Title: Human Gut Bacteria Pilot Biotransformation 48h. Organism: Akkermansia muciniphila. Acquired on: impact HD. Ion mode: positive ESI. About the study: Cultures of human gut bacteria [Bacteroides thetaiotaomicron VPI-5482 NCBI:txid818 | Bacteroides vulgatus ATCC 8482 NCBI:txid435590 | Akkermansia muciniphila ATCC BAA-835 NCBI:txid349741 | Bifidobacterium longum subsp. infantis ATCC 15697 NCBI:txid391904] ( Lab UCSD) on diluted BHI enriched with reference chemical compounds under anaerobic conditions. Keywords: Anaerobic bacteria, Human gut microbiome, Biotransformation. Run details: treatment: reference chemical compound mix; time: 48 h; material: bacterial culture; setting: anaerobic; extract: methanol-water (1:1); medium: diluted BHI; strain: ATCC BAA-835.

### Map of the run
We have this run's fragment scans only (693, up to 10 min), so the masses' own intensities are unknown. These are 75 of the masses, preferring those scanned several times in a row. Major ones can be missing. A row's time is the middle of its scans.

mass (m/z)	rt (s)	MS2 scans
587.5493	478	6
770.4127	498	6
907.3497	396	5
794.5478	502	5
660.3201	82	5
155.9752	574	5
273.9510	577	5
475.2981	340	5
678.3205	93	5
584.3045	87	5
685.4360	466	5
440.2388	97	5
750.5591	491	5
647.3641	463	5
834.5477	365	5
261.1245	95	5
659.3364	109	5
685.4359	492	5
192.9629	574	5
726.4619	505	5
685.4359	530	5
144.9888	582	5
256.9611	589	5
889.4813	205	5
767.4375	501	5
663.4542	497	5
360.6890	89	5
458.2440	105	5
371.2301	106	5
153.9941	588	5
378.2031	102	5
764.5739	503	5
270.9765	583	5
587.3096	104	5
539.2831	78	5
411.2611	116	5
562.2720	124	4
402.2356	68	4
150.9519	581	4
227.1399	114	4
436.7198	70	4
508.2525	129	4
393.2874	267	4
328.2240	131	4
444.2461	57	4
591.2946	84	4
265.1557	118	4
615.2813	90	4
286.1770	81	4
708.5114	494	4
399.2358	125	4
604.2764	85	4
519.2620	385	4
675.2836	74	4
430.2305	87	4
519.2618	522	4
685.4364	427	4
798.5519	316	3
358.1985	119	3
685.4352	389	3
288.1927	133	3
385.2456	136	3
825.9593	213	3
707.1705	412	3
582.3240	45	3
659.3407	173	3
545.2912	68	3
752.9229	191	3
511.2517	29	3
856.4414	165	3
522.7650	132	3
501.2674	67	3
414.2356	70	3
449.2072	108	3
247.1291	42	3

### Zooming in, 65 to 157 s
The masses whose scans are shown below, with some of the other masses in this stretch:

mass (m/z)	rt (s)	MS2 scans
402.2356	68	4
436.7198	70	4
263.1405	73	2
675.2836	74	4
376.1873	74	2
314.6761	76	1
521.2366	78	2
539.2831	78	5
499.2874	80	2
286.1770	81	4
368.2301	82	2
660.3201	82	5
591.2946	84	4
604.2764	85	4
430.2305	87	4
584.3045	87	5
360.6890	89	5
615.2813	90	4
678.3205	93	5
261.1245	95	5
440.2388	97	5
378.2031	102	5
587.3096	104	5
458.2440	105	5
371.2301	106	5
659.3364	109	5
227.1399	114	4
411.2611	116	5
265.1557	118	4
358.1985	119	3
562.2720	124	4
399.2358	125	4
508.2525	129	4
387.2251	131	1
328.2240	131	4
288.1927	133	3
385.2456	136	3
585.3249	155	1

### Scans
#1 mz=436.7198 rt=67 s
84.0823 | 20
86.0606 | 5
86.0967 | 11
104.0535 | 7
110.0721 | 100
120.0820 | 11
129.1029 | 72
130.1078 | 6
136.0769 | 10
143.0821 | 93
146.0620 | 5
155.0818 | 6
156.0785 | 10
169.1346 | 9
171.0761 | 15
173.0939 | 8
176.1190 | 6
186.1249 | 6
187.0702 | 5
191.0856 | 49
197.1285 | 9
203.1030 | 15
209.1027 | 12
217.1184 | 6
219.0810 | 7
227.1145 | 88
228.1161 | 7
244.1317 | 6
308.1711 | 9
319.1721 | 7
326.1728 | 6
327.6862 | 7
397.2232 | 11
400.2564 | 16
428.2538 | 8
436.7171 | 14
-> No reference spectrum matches. No confident formula. By mass alone: 169.1346 C9H17N2O+, 143.0821 C6H11N2O2+, 136.0769 C8H10NO+, 129.1029 C6H13N2O+, 120.0820 C8H10N+, 110.0721 C5H8N3+, 86.0967 C5H12N+, 86.0606 C4H8NO+. Possible markers: 110.0721 (histidine immonium).

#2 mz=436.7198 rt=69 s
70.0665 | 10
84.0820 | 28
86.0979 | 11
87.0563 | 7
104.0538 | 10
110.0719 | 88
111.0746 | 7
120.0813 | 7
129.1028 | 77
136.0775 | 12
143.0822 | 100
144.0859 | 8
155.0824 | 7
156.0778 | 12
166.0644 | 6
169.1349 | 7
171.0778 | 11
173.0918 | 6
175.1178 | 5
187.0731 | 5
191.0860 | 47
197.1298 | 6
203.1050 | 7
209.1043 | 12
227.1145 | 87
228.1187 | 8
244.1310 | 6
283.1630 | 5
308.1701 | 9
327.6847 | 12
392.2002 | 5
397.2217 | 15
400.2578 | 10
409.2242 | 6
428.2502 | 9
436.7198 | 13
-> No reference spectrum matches. No confident formula. By mass alone: 171.0778 C7H11N2O3+, 169.1349 C9H17N2O+, 156.0778 C6H10N3O2+, 155.0824 C7H11N2O2+, 143.0822 C6H11N2O2+, 129.1028 C6H13N2O+, 120.0813 C8H10N+, 110.0719 C5H8N3+, 87.0563 C3H7N2O+, 84.0820 C5H10N+. Possible markers: 110.0719 (histidine immonium), 84.0820 (lysine or pipecolate immonium).

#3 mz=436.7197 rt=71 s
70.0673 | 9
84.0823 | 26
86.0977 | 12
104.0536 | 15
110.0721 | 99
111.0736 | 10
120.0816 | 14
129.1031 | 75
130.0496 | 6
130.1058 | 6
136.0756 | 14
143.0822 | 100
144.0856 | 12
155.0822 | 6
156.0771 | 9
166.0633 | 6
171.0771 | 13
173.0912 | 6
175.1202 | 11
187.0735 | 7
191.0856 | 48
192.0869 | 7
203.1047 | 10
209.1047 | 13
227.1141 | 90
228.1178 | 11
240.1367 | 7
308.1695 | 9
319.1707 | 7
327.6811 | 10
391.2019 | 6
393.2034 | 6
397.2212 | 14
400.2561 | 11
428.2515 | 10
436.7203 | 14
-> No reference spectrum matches. No confident formula. By mass alone: 171.0771 C7H11N2O3+, 156.0771 C6H10N3O2+, 143.0822 C6H11N2O2+, 129.1031 C6H13N2O+, 120.0816 C8H10N+, 110.0721 C5H8N3+. Possible markers: 110.0721 (histidine immonium).

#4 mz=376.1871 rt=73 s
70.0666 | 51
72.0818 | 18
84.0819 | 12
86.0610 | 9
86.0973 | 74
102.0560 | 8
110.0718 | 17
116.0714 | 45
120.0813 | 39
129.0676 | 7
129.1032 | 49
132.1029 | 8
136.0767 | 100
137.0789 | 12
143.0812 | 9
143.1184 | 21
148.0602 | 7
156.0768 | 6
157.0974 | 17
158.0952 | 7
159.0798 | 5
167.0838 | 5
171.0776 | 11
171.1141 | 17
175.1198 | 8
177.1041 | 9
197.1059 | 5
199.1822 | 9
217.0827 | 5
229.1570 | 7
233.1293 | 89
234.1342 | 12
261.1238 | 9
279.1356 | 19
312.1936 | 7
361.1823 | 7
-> [M+H]+ of C19H25N3O5; a weak lead is Pro-Tyr-Pro, O=C(NC(Cc1ccc(O)cc1)C(=O)N1CCCC1C(=O)O)C1CCCN1 or something close to it. Confidence 0.52.
Annotated peaks: 279.1356 = C14H19N2O4+ (loss of C5H7NO); 261.1238 = C14H17N2O3+; 233.1293 = C13H17N2O2+; 229.1570 = C11H21N2O3+; 217.0827 = C8H13N2O5+; 177.1041 = C10H13N2O+; 171.1141 = C8H15N2O2+; 171.0776 = C7H11N2O3+; 157.0974 = C7H13N2O2+; 156.0768 = C6H10N3O2+; 143.1184 = C7H15N2O+; 136.0767 = C8H10NO+; 132.1029 = C6H14NO2+; 129.1032 = C6H13N2O+; 129.0676 = C5H9N2O2+; 120.0813 = C8H10N+; 116.0714 = C5H10NO2+; 110.0718 = C5H8N3+; 102.0560 = C4H8NO2+; 86.0973 = C5H12N+; 86.0610 = C4H8NO+; 84.0819 = C5H10N+; 72.0818 = C4H10N+
Structure candidates for C19H25N3O5 [M+H]+, most likely first: Pro-Tyr-Pro, O=C(NC(Cc1ccc(O)cc1)C(=O)N1CCCC1C(=O)O)C1CCCN1 32%; Tyr-Pro-Pro, NC(Cc1ccc(O)cc1)C(=O)N1CCCC1C(=O)N1CCCC1C(=O)O 4%; none of these 64%

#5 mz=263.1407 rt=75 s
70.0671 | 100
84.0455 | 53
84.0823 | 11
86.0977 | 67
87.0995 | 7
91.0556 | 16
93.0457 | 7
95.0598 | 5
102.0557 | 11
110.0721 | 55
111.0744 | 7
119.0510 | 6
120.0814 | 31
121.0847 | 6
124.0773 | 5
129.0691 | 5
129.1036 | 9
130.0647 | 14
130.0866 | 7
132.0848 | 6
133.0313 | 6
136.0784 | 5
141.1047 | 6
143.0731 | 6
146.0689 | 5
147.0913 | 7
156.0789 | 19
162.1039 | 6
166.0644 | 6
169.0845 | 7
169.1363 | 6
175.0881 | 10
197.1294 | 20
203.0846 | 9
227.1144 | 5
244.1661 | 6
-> Ion formula C14H19N2O3+; adduct and structure open. Confidence 0.95. Class: Carboxylic acids and derivatives. This scan alone may not settle the call.
Annotated peaks: 197.1294 = C10H17N2O2+ (loss of C4H2O); 175.0881 = C10H11N2O+ (loss of C4H8O2); 130.0866 = C6H12NO2+; 129.1036 = C6H13N2O+; 124.0773 = C7H10NO+; 120.0814 = C8H10N+; 102.0557 = C4H8NO2+; 93.0457 = C5H5N2+; 91.0556 = C7H7+; 86.0977 = C5H12N+; 84.0455 = C4H6NO+

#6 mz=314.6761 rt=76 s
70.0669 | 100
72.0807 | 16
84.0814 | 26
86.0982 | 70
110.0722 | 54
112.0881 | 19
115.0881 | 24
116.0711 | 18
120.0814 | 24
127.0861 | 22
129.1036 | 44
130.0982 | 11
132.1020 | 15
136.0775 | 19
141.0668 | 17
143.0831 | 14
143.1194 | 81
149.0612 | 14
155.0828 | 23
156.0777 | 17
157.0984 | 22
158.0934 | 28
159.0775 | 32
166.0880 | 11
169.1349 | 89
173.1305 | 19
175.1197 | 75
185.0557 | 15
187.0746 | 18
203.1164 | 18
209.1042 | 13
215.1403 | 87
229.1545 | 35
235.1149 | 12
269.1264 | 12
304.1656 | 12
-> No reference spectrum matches. No confident formula. By mass alone: 110.0722 C5H8N3+, 84.0814 C5H10N+, 72.0807 C4H10N+. Possible markers: 110.0722 (histidine immonium), 84.0814 (lysine or pipecolate immonium).

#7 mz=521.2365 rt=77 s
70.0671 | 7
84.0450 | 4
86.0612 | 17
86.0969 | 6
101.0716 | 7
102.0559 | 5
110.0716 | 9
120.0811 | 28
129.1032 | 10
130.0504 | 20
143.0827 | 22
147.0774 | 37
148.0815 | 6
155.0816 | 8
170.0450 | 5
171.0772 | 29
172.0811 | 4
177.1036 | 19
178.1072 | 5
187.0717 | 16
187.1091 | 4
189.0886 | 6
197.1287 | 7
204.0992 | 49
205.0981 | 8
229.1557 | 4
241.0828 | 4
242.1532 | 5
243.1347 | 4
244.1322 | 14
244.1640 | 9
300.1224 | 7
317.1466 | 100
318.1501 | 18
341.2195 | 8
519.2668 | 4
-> C23H33N6O8+; most likely C23H32N6O8 as [M+H]+. No structure assigned. Confidence 0.82.
Annotated peaks: 341.2195 = C16H29N4O4+; 317.1466 = C12H21N4O6+; 243.1347 = C11H19N2O4+; 241.0828 = C10H13N2O5+; 229.1557 = C11H21N2O3+; 205.0981 = C11H13N2O2+; 204.0992 = C7H14N3O4+; 187.1091 = C8H15N2O3+; 187.0717 = C7H11N2O4+; 177.1036 = C10H13N2O+; 171.0772 = C7H11N2O3+; 170.0450 = C7H8NO4+; 155.0816 = C7H11N2O2+; 147.0774 = C5H11N2O3+; 143.0827 = C6H11N2O2+; 130.0504 = C5H8NO3+; 129.1032 = C6H13N2O+; 120.0811 = C8H10N+; 110.0716 = C5H8N3+; 102.0559 = C4H8NO2+; 101.0716 = C4H9N2O+; 86.0969 = C5H12N+; 86.0612 = C4H8NO+; 84.0450 = C4H6NO+
Structure candidates for C23H32N6O8 [M+H]+, most likely first: NCC(=O)NC(Cc1ccccc1)C(=O)N1CC(O)CC1C(=O)NCC(=O)NC(CCC(N)=O)C(=O)O (in silico) 21%; none of these 79%

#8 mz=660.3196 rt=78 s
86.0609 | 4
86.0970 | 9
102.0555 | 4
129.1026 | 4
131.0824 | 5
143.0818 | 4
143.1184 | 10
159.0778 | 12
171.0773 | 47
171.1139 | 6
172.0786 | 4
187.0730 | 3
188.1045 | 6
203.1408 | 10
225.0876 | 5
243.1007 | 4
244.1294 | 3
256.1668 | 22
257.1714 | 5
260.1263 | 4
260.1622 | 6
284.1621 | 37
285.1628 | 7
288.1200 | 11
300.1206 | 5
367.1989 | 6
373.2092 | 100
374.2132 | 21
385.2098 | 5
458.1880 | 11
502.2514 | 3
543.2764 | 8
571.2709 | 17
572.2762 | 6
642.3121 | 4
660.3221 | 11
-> Ion formula probably C27H46N7O12+. Confidence 0.52.
Annotated peaks: 660.3221 = C27H46N7O12+ (precursor); 458.1880 = C13H28N7O11+; 300.1206 = C12H18N3O6+; 288.1200 = C11H18N3O6+; 284.1621 = C13H22N3O4+; 260.1622 = C11H22N3O4+; 256.1668 = C12H22N3O3+; 243.1007 = C11H11N6O+; 225.0876 = C10H13N2O4+; 203.1408 = C9H19N2O3+; 188.1045 = C7H14N3O3+; 171.1139 = C8H15N2O2+; 171.0773 = C7H11N2O3+; 159.0778 = C6H11N2O3+; 143.1184 = C7H15N2O+; 143.0818 = C6H11N2O2+; 131.0824 = C5H11N2O2+; 86.0970 = C5H12N+; 86.0609 = C4H8NO+

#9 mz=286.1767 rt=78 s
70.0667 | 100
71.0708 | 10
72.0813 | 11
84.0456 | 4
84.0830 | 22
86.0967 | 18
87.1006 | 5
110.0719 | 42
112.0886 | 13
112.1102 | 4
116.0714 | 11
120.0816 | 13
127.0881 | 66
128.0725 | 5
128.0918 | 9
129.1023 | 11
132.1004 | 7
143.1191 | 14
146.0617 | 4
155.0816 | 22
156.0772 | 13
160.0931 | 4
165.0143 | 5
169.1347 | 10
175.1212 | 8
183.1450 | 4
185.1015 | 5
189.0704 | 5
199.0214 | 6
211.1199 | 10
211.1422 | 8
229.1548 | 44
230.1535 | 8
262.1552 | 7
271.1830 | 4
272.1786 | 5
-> C13H24N3O4+; most likely C13H23N3O4 as [M+H]+. No structure assigned. Confidence 0.92.
Annotated peaks: 169.1347 = C9H17N2O+; 156.0772 = C6H10N3O2+; 155.0816 = C7H11N2O2+; 143.1191 = C7H15N2O+; 129.1023 = C6H13N2O+; 127.0881 = C6H11N2O+; 120.0816 = C8H10N+; 116.0714 = C5H10NO2+; 110.0719 = C5H8N3+; 86.0967 = C5H12N+; 72.0813 = C4H10N+
Structure candidates for C13H23N3O4 [M+H]+, most likely first: Gly-Pro-Ile, CCC(C)C(NC(=O)C1CCCN1C(=O)CN)C(=O)O 15%; Gly-Pro-Leu, CC(C)CC(NC(=O)C1CCCN1C(=O)CN)C(=O)O 10%; none of these 75%

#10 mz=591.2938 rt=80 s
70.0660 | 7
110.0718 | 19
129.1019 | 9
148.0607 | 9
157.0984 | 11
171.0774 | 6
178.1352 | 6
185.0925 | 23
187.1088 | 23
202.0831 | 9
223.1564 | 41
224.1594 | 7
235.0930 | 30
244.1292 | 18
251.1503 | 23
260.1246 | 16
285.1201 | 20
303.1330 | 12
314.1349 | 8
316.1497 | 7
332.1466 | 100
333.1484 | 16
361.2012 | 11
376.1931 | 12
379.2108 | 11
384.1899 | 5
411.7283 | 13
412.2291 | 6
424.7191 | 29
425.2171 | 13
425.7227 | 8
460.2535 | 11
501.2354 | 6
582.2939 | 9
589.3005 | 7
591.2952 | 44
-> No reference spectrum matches. No confident formula. By mass alone: 171.0774 C7H11N2O3+, 157.0984 C7H13N2O2+, 110.0718 C5H8N3+, 70.0660 C4H8N+. Possible markers: 110.0718 (histidine immonium).

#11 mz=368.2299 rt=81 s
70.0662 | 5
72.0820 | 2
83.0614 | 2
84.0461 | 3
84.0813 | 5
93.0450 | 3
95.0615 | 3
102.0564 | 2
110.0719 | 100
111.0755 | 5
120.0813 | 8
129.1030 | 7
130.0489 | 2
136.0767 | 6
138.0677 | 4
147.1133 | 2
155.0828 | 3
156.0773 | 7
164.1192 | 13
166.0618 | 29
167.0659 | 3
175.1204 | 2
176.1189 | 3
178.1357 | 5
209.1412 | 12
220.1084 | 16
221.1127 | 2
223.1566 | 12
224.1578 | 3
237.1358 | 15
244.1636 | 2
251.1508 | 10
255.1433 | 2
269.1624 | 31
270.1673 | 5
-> [M+H]+ of C17H29N5O4; a weak lead is CC(C)CC(NC(=O)C(Cc1cnc[nH]1)NC(=O)C(N)C(C)C)C(=O)O or something close to it. Confidence 0.52.
Annotated peaks: 269.1624 = C12H21N4O3+ (loss of C5H9NO); 251.1508 = C12H19N4O2+; 237.1358 = C11H17N4O2+; 223.1566 = C11H19N4O+; 220.1084 = C11H14N3O2+; 209.1412 = C10H17N4O+; 178.1357 = C10H16N3+; 166.0618 = C7H8N3O2+; 164.1192 = C9H14N3+; 156.0773 = C6H10N3O2+; 138.0677 = C6H8N3O+; 136.0767 = C8H10NO+; 129.1030 = C6H13N2O+; 120.0813 = C8H10N+; 110.0719 = C5H8N3+; 84.0813 = C5H10N+; 70.0662 = C4H8N+
Structure candidates for C17H29N5O4 [M+H]+, most likely first: CCC(C)C(NC(=O)C(Cc1cnc[nH]1)NC(=O)C(N)C(C)C)C(=O)O 12%; CC(C)CC(NC(=O)C(Cc1cnc[nH]1)NC(=O)C(N)C(C)C)C(=O)O 12%; none of these 76%

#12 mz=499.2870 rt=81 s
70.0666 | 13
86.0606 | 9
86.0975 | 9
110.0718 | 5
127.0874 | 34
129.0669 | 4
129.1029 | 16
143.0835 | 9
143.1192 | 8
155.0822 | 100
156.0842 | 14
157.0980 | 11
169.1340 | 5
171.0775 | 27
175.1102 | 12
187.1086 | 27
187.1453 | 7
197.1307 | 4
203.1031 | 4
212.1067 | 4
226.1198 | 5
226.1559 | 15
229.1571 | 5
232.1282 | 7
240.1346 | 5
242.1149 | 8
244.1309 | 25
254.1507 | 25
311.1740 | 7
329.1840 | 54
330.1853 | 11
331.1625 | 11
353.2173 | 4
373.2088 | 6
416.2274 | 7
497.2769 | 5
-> Ion formula probably C22H39N6O7+. Confidence 0.67.
Annotated peaks: 373.2088 = C16H29N4O6+; 353.2173 = C12H29N6O6+; 331.1625 = C13H23N4O6+; 329.1840 = C14H25N4O5+; 311.1740 = C14H23N4O4+; 254.1507 = C12H20N3O3+; 244.1309 = C10H18N3O4+; 242.1149 = C10H16N3O4+; 229.1571 = C11H21N2O3+; 226.1559 = C11H20N3O2+; 226.1198 = C10H16N3O3+; 203.1031 = C8H15N2O4+; 187.1453 = C9H19N2O2+; 187.1086 = C8H15N2O3+; 171.0775 = C7H11N2O3+; 169.1340 = C9H17N2O+; 157.0980 = C7H13N2O2+; 155.0822 = C7H11N2O2+; 143.1192 = C7H15N2O+; 129.1029 = C6H13N2O+; 129.0669 = C5H9N2O2+; 127.0874 = C6H11N2O+; 110.0718 = C5H8N3+; 86.0975 = C5H12N+; 86.0606 = C4H8NO+

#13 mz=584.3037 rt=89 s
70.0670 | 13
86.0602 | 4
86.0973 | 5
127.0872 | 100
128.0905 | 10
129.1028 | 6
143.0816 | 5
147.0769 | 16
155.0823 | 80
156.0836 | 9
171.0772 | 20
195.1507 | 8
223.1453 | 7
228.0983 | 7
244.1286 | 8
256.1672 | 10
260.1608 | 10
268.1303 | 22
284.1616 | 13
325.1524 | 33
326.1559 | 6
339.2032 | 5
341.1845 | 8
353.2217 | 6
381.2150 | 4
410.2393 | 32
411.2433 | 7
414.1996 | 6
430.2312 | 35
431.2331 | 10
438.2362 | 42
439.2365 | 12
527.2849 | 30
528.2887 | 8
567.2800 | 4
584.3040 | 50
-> C25H42N7O9+; most likely C25H41N7O9 as [M+H]+. No structure assigned. Confidence 0.81.
Annotated peaks: 584.3040 = C25H42N7O9+ (precursor); 527.2849 = C23H39N6O8+ (loss of C2H3NO); 438.2362 = C20H32N5O6+; 430.2312 = C18H32N5O7+; 414.1996 = C17H28N5O7+; 341.1845 = C15H25N4O5+; 284.1616 = C13H22N3O4+; 268.1303 = C12H18N3O4+; 256.1672 = C12H22N3O3+; 223.1453 = C12H19N2O2+; 195.1507 = C11H19N2O+; 171.0772 = C7H11N2O3+; 155.0823 = C7H11N2O2+; 147.0769 = C5H11N2O3+; 143.0816 = C6H11N2O2+; 129.1028 = C6H13N2O+; 127.0872 = C6H11N2O+; 86.0973 = C5H12N+

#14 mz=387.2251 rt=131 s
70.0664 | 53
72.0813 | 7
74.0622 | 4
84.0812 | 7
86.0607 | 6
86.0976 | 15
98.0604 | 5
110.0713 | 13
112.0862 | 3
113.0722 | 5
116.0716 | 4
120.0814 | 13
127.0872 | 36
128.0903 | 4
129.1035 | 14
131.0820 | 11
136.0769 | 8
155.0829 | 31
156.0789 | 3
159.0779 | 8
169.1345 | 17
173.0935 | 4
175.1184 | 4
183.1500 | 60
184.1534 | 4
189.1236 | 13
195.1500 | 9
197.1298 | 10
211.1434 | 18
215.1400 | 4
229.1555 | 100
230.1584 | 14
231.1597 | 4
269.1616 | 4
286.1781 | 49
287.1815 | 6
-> C17H31N4O6+; most likely C17H30N4O6 as [M+H]+. No structure assigned. Confidence 0.98.
Annotated peaks: 286.1781 = C13H24N3O4+; 229.1555 = C11H21N2O3+; 197.1298 = C10H17N2O2+; 195.1500 = C11H19N2O+; 189.1236 = C8H17N2O3+; 183.1500 = C10H19N2O+; 173.0935 = C7H13N2O3+; 169.1345 = C9H17N2O+; 159.0779 = C6H11N2O3+; 155.0829 = C7H11N2O2+; 136.0769 = C8H10NO+; 131.0820 = C5H11N2O2+; 129.1035 = C6H13N2O+; 127.0872 = C6H11N2O+; 120.0814 = C8H10N+; 116.0716 = C5H10NO2+; 113.0722 = C5H9N2O+; 110.0713 = C5H8N3+; 98.0604 = C5H8NO+; 86.0976 = C5H12N+; 86.0607 = C4H8NO+; 84.0812 = C5H10N+; 72.0813 = C4H10N+; 70.0664 = C4H8N+
Structure candidates for C17H30N4O6 [M+H]+, most likely first: CCC(C)C(NC(=O)C1CCCN1C(=O)CNC(=O)C(N)C(C)O)C(=O)O (in silico) 10%; CC(C)CC(NC(=O)C1CCCN1C(=O)CNC(=O)C(N)C(C)O)C(=O)O (in silico) 3%; none of these 87%

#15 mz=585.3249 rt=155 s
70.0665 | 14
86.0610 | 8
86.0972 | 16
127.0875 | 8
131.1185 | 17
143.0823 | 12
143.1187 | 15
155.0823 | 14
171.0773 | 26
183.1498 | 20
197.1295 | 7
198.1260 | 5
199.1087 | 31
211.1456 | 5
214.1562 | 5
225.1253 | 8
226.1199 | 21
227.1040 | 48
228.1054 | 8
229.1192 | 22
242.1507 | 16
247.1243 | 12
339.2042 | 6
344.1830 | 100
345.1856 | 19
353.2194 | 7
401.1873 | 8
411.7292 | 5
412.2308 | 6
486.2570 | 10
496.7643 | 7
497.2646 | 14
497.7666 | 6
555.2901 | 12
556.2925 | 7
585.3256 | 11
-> C26H45N6O9+; most likely C26H44N6O9 as [M+H]+. No structure assigned. Confidence 0.92.
Annotated peaks: 585.3256 = C26H45N6O9+ (precursor); 497.2646 = C23H37N4O8+ (loss of C3H8N2O); 486.2570 = C21H36N5O8+ (loss of C5H9NO); 412.2308 = C16H34N3O9+; 344.1830 = C15H26N3O6+; 247.1243 = C17H15N2+; 242.1507 = C11H20N3O3+; 229.1192 = C10H17N2O4+; 227.1040 = C10H15N2O4+; 226.1199 = C10H16N3O3+; 225.1253 = C11H17N2O3+; 214.1562 = C10H20N3O2+; 211.1456 = C11H19N2O2+; 199.1087 = C9H15N2O3+; 197.1295 = C10H17N2O2+; 183.1498 = C10H19N2O+; 171.0773 = C7H11N2O3+; 155.0823 = C7H11N2O2+; 143.1187 = C7H15N2O+; 143.0823 = C6H11N2O2+; 131.1185 = C6H15N2O+; 127.0875 = C6H11N2O+; 86.0972 = C5H12N+; 86.0610 = C4H8NO+; 70.0665 = C4H8N+

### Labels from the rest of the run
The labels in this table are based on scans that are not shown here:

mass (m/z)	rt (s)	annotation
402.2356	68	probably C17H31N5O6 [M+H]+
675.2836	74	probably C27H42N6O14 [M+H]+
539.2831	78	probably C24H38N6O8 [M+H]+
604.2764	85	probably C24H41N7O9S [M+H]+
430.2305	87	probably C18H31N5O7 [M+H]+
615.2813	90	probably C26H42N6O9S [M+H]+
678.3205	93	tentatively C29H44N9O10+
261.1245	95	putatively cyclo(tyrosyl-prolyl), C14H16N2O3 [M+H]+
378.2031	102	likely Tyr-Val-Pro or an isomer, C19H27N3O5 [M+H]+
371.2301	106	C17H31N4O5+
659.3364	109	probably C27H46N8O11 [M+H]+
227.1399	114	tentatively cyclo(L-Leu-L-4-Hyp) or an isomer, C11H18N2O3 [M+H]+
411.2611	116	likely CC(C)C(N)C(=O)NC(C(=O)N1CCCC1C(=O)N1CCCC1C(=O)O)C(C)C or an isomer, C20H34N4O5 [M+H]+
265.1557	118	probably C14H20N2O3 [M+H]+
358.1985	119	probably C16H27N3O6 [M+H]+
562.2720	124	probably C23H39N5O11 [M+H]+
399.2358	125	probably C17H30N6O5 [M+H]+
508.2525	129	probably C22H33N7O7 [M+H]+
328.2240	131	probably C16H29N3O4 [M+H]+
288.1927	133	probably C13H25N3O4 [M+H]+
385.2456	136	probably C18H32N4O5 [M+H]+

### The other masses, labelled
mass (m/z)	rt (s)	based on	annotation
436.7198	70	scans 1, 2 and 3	unknown
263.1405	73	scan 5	probably C14H19N2O3+
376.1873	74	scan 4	tentatively Pro-Tyr-Pro or an isomer, C19H25N3O5 [M+H]+
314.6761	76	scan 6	unknown
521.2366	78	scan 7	probably C23H32N6O8 [M+H]+
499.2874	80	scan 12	tentatively C22H39N6O7+
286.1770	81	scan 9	probably C13H23N3O4 [M+H]+
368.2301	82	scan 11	tentatively CC(C)CC(NC(=O)C(Cc1cnc[nH]1)NC(=O)C(N)C(C)C)C(=O)O or an isomer, C17H29N5O4 [M+H]+
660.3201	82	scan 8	tentatively C27H46N7O12+
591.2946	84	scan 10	unknown
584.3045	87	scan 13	probably C25H41N7O9 [M+H]+
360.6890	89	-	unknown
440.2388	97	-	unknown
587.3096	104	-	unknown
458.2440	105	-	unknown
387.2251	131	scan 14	probably C17H30N4O6 [M+H]+
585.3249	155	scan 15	probably C26H44N6O9 [M+H]+